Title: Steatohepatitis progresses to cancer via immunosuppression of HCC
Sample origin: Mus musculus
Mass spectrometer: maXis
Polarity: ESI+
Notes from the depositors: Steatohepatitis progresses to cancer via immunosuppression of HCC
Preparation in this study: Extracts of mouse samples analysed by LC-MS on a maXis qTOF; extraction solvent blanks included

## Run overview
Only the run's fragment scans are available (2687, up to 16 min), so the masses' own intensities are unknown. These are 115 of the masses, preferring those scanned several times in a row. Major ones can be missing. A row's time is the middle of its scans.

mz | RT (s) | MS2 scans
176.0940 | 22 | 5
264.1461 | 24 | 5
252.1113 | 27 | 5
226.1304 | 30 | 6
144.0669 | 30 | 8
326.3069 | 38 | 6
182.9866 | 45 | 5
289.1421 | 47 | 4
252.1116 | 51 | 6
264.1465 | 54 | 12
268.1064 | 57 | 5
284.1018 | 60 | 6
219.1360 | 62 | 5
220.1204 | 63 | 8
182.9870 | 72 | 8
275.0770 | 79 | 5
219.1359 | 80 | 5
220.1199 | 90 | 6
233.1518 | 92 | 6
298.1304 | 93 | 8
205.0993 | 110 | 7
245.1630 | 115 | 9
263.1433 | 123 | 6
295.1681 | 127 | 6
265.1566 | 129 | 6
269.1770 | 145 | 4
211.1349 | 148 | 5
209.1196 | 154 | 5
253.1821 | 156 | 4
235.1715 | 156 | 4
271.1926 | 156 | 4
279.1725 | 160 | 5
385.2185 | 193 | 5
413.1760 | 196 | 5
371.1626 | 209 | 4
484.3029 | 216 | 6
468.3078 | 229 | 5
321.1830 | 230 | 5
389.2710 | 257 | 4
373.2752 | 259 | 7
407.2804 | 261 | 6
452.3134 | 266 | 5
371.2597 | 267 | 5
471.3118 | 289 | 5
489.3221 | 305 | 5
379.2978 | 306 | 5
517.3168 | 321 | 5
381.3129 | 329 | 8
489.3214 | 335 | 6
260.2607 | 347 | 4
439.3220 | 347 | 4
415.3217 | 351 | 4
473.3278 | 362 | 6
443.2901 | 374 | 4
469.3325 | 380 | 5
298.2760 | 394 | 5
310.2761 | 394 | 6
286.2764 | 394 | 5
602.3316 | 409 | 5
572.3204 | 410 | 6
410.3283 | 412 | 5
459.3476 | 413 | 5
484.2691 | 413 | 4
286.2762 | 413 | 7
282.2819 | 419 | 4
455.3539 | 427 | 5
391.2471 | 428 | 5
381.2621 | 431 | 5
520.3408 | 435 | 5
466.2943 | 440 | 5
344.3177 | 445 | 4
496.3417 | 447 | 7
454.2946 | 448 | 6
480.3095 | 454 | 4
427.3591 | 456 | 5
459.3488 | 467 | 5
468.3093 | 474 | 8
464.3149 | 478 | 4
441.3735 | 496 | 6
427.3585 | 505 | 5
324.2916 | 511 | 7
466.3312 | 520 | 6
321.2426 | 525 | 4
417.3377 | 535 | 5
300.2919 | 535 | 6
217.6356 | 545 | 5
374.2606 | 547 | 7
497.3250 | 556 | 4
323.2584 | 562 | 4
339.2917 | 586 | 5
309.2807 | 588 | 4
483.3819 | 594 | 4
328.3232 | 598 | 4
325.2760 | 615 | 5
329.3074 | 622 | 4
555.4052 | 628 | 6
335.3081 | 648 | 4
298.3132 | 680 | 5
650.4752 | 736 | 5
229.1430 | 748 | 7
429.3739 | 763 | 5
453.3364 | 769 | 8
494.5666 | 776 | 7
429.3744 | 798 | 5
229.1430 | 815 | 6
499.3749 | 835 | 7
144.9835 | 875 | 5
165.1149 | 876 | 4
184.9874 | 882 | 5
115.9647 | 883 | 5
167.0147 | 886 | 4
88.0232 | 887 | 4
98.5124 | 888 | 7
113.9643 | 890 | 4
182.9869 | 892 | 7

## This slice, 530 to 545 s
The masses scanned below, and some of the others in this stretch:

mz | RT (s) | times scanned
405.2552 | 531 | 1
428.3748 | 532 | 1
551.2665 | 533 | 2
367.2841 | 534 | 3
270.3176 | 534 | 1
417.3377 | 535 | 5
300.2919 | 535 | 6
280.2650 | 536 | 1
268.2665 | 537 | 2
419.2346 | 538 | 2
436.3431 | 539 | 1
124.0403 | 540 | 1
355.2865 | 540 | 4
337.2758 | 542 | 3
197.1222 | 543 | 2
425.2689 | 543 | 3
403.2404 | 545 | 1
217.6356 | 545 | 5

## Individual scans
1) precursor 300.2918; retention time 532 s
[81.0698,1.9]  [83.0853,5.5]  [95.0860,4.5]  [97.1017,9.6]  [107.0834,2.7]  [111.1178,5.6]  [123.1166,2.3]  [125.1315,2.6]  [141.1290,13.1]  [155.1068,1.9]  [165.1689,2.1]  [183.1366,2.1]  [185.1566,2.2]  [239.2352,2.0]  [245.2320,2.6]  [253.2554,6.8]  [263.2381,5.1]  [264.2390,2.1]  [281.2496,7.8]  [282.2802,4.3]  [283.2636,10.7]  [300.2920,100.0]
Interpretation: Ion formula probably C18H38NO2+.
Annotated peaks:
  81.0698 = C6H9+
  83.0853 = C6H11+
  95.0860 = C7H11+
  97.1017 = C7H13+
  111.1178 = C8H15+
  123.1166 = C9H15+
  125.1315 = C9H17+
  141.1290 = C9H17O+
  155.1068 = C9H15O2+
  253.2554 = C17H33O+
  282.2802 = C18H36NO+
  283.2636 = C18H35O2+
  300.2920 = C18H38NO2+ precursor

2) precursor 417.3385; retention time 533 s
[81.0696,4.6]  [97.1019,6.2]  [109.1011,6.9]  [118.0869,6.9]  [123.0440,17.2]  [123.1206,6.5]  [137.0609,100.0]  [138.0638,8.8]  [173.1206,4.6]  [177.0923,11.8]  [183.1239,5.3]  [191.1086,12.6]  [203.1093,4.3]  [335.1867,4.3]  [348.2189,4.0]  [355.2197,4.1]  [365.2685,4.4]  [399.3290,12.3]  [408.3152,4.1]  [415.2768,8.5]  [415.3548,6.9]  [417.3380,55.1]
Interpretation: Ion formula probably C27H45O3+.
Annotated peaks:
  81.0696 = C6H9+
  97.1019 = C7H13+
  109.1011 = C8H13+
  123.0440 = C7H7O2+
  137.0609 = C8H9O2+
  177.0923 = C11H13O2+
  191.1086 = C12H15O2+
  203.1093 = C13H15O2+
  399.3290 = C27H43O2+
  417.3380 = C27H45O3+ precursor

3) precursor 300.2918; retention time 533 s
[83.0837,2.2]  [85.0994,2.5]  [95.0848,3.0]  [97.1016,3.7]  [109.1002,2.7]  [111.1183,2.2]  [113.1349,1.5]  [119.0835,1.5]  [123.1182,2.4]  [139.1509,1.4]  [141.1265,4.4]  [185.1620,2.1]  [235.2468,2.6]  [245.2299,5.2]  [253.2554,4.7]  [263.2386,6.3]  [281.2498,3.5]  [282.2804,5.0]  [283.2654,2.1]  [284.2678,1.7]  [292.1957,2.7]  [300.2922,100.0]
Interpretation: Composition C18H38NO2+; not identified further.

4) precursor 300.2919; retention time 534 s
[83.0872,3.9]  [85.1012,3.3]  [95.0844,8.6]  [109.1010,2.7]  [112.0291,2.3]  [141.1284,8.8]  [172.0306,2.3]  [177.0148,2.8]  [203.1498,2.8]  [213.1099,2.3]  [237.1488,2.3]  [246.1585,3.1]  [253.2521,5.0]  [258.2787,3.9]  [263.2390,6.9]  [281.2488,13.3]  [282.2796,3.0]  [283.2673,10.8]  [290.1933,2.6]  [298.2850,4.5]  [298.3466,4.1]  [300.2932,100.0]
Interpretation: Ion formula probably C18H38NO2+.

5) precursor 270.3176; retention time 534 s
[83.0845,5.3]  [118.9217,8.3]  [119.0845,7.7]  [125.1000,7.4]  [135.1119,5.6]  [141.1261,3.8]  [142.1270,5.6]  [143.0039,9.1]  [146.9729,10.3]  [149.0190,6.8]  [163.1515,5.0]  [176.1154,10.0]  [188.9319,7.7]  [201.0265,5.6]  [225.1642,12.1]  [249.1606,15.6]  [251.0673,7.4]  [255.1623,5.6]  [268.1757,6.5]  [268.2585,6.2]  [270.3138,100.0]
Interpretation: No annotation.

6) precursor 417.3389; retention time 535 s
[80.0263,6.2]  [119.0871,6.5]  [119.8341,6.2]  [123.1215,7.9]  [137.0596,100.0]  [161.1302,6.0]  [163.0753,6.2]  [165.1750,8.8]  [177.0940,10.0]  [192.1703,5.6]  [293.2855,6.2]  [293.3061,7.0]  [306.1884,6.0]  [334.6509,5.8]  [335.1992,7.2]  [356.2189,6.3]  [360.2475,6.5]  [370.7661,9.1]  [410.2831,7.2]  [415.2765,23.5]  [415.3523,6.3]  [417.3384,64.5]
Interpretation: Ion formula probably C27H45O3+.
Annotated peaks:
  119.0871 = C9H11+
  137.0596 = C8H9O2+
  163.0753 = C10H11O2+
  293.2855 = C20H37O+
  417.3384 = C27H45O3+ precursor
Ranked candidates for C27H46O4 [M+H-H2O]+:
  [16]-Gingerol, CCCCCCCCCCCCCCCC(O)CC(=O)CCc1ccc(O)c(OC)c1 20%
  other 80%

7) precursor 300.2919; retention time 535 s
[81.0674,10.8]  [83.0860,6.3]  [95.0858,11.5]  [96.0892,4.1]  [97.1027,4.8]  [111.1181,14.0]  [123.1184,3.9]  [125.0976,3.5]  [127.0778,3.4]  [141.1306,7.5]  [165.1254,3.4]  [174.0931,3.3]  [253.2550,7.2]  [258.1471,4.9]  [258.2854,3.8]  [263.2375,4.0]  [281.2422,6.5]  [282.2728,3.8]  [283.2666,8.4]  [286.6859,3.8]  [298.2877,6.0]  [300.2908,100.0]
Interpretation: Ion formula probably C18H38NO2+.

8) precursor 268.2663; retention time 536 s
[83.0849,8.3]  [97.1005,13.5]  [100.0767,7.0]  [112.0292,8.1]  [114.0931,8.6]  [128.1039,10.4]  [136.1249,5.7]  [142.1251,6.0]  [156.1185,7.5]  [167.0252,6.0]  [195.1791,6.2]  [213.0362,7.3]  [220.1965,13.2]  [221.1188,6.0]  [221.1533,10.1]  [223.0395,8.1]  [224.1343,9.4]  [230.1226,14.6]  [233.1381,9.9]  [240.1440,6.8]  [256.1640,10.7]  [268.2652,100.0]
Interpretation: Ion formula probably C17H34NO+. This scan alone may not settle the call.

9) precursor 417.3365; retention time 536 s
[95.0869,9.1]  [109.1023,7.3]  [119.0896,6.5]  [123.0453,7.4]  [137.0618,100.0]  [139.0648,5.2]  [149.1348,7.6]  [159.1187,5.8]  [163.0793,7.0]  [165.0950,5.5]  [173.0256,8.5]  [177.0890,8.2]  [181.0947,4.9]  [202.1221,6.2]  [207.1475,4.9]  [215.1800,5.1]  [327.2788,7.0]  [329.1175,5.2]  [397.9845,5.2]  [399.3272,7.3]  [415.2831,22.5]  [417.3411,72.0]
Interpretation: Ion formula probably C27H45O3+. This scan alone may not settle the call. Some main peaks are unassigned, so the spectrum may be mixed.

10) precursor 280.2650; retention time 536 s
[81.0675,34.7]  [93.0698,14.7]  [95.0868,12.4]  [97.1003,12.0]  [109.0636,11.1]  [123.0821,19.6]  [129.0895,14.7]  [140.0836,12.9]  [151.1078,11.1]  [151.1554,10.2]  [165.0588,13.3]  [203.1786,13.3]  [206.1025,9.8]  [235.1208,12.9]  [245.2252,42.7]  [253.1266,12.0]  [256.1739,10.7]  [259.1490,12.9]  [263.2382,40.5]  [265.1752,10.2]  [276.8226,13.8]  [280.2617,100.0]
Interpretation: Losses from the precursor: NH3 to 263.2382. Fragments with one fitting formula: 123.0821 C8H11O+, 97.1003 C7H13+, 95.0868 C7H11+.

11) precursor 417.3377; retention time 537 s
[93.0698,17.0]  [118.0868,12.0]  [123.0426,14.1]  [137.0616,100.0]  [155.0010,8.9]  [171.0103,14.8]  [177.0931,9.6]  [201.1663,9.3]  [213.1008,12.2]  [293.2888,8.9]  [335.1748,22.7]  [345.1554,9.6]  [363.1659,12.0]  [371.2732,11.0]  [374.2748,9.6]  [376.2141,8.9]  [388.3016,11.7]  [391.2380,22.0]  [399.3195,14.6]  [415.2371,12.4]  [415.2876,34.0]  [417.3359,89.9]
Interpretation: Ion formula probably C27H45O3+.

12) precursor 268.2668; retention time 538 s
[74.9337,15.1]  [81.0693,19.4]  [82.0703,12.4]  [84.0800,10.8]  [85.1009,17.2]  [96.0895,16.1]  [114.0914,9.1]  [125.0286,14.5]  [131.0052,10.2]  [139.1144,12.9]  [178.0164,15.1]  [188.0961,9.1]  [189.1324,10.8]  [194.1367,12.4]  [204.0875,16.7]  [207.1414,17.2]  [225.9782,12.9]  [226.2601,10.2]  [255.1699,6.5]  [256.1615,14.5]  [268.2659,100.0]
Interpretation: Ion formula probably C17H34NO+. This scan alone may not settle the call. Some main peaks are unassigned, so the spectrum may be mixed.

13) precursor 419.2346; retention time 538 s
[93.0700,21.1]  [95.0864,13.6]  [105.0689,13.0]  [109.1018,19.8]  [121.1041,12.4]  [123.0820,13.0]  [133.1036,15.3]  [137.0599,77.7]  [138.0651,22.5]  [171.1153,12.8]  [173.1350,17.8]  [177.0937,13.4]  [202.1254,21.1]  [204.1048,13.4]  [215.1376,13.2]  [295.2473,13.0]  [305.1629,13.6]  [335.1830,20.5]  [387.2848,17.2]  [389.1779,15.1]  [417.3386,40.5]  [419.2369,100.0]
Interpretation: Fragments with one fitting formula: 123.0820 C8H11O+, 109.1018 C8H13+, 95.0864 C7H11+.

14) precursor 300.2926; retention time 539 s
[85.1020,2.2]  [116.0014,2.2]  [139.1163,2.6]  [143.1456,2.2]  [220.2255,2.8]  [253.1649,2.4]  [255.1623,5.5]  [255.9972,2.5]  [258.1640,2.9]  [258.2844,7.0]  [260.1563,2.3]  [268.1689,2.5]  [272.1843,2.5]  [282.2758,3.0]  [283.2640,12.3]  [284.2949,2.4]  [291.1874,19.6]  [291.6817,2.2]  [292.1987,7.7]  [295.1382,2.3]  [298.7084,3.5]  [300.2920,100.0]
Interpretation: Composition C18H38NO2+; not identified further. This scan alone may not settle the call.

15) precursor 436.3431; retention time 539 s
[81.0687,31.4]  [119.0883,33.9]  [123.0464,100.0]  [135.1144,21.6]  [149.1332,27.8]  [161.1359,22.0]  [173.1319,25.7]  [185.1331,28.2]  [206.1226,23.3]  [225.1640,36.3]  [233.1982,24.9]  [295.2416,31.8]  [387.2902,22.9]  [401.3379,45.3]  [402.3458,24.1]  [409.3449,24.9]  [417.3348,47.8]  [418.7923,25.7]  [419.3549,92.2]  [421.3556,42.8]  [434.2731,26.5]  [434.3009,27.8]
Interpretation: Ion formula probably C26H46NO4+. Some main peaks are unassigned, so the spectrum may be mixed.

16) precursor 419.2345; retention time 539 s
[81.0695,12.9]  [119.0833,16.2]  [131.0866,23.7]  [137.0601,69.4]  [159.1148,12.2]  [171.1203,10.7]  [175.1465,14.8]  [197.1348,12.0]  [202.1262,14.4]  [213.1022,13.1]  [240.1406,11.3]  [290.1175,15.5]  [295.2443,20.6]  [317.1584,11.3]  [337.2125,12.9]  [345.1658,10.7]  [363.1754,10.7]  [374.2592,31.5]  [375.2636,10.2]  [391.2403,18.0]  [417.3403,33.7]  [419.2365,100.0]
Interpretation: Losses from the precursor: CO to 391.2403. Fragments with one fitting formula: 131.0866 C10H11+.

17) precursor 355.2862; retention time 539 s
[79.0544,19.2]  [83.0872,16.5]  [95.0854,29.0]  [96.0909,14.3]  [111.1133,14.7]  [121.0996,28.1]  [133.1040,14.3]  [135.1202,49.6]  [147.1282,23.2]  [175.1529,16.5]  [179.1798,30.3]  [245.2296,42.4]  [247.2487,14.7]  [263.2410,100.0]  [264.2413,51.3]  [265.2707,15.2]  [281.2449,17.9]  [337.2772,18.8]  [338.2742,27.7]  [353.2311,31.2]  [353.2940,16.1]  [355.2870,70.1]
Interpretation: Composition C21H39O4+; not identified further. Some main peaks are unassigned, so the spectrum may be mixed.

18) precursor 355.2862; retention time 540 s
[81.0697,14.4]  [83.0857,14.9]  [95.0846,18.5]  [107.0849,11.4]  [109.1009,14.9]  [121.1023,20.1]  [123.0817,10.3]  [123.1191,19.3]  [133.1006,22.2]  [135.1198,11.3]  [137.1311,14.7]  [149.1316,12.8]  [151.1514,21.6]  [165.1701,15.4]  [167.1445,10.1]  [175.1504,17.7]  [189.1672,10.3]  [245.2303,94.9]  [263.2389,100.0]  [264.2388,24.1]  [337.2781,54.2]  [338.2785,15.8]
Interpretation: Probably MG 18:2, C21H38O4, as [M+H]+.
Annotated peaks:
  81.0697 = C6H9+
  83.0857 = C6H11+
  95.0846 = C7H11+
  107.0849 = C8H11+
  109.1009 = C8H13+
  121.1023 = C9H13+
  123.0817 = C8H11O+
  133.1006 = C10H13+
  167.1445 = C11H19O+
  175.1504 = C13H19+
  263.2389 = C18H31O+
  337.2781 = C21H37O3+

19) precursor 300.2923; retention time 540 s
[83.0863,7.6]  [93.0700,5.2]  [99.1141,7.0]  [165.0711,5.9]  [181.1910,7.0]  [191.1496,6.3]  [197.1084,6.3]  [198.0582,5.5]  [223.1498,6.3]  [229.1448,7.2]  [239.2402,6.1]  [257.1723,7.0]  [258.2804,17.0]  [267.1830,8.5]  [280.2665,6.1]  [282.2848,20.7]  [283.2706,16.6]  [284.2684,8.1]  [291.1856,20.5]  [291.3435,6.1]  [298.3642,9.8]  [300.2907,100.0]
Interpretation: Ion formula probably C18H38NO2+.

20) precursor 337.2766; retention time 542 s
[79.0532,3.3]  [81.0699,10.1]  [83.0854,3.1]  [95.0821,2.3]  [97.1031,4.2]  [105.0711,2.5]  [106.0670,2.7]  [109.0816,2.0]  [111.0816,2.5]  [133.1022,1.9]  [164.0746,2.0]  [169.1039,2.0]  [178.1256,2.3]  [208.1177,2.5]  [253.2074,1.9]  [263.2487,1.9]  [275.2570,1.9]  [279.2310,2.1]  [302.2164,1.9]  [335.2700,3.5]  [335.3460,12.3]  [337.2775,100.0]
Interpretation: Ion formula probably C21H37O3+.

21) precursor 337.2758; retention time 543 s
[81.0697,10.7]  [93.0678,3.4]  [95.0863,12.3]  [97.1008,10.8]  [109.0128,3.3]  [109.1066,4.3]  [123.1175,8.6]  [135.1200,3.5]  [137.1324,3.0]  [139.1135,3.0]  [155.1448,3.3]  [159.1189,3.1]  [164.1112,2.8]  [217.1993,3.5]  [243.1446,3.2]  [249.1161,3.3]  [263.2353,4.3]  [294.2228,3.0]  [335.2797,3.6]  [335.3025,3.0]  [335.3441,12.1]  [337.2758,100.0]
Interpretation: Ion formula probably C21H37O3+.

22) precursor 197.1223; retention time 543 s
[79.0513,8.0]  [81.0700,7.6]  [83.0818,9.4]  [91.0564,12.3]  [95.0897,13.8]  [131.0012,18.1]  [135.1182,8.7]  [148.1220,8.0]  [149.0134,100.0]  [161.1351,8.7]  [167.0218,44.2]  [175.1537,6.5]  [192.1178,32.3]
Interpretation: Not annotated.

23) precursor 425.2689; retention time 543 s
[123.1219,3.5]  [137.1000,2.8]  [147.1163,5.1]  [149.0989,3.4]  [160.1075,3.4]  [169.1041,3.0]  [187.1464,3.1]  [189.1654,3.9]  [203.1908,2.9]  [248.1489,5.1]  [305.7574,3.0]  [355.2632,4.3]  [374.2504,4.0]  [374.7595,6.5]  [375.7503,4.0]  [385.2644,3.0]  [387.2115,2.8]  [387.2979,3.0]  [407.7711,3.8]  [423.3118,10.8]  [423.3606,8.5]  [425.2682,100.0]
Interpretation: Composition C25H38NaO4+; not identified further. Another ion of the same compound would help confirm this.

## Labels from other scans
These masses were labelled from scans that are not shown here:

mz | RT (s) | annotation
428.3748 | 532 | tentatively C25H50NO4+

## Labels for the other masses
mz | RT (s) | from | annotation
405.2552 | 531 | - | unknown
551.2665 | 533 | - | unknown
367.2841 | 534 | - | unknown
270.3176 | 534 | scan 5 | unknown
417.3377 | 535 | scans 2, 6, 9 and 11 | tentatively C27H45O3+
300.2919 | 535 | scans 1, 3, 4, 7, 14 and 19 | tentatively C18H38NO2+
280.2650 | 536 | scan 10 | unknown
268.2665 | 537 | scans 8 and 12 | tentatively C17H34NO+
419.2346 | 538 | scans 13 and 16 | unknown
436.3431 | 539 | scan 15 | tentatively C26H46NO4+ (the spectrum may be mixed)
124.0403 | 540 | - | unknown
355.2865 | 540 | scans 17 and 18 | likely MG 18:2, C21H38O4 [M+H]+
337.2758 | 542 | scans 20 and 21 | tentatively C21H37O3+
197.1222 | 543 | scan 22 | unknown
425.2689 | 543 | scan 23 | probably C25H38NaO4+
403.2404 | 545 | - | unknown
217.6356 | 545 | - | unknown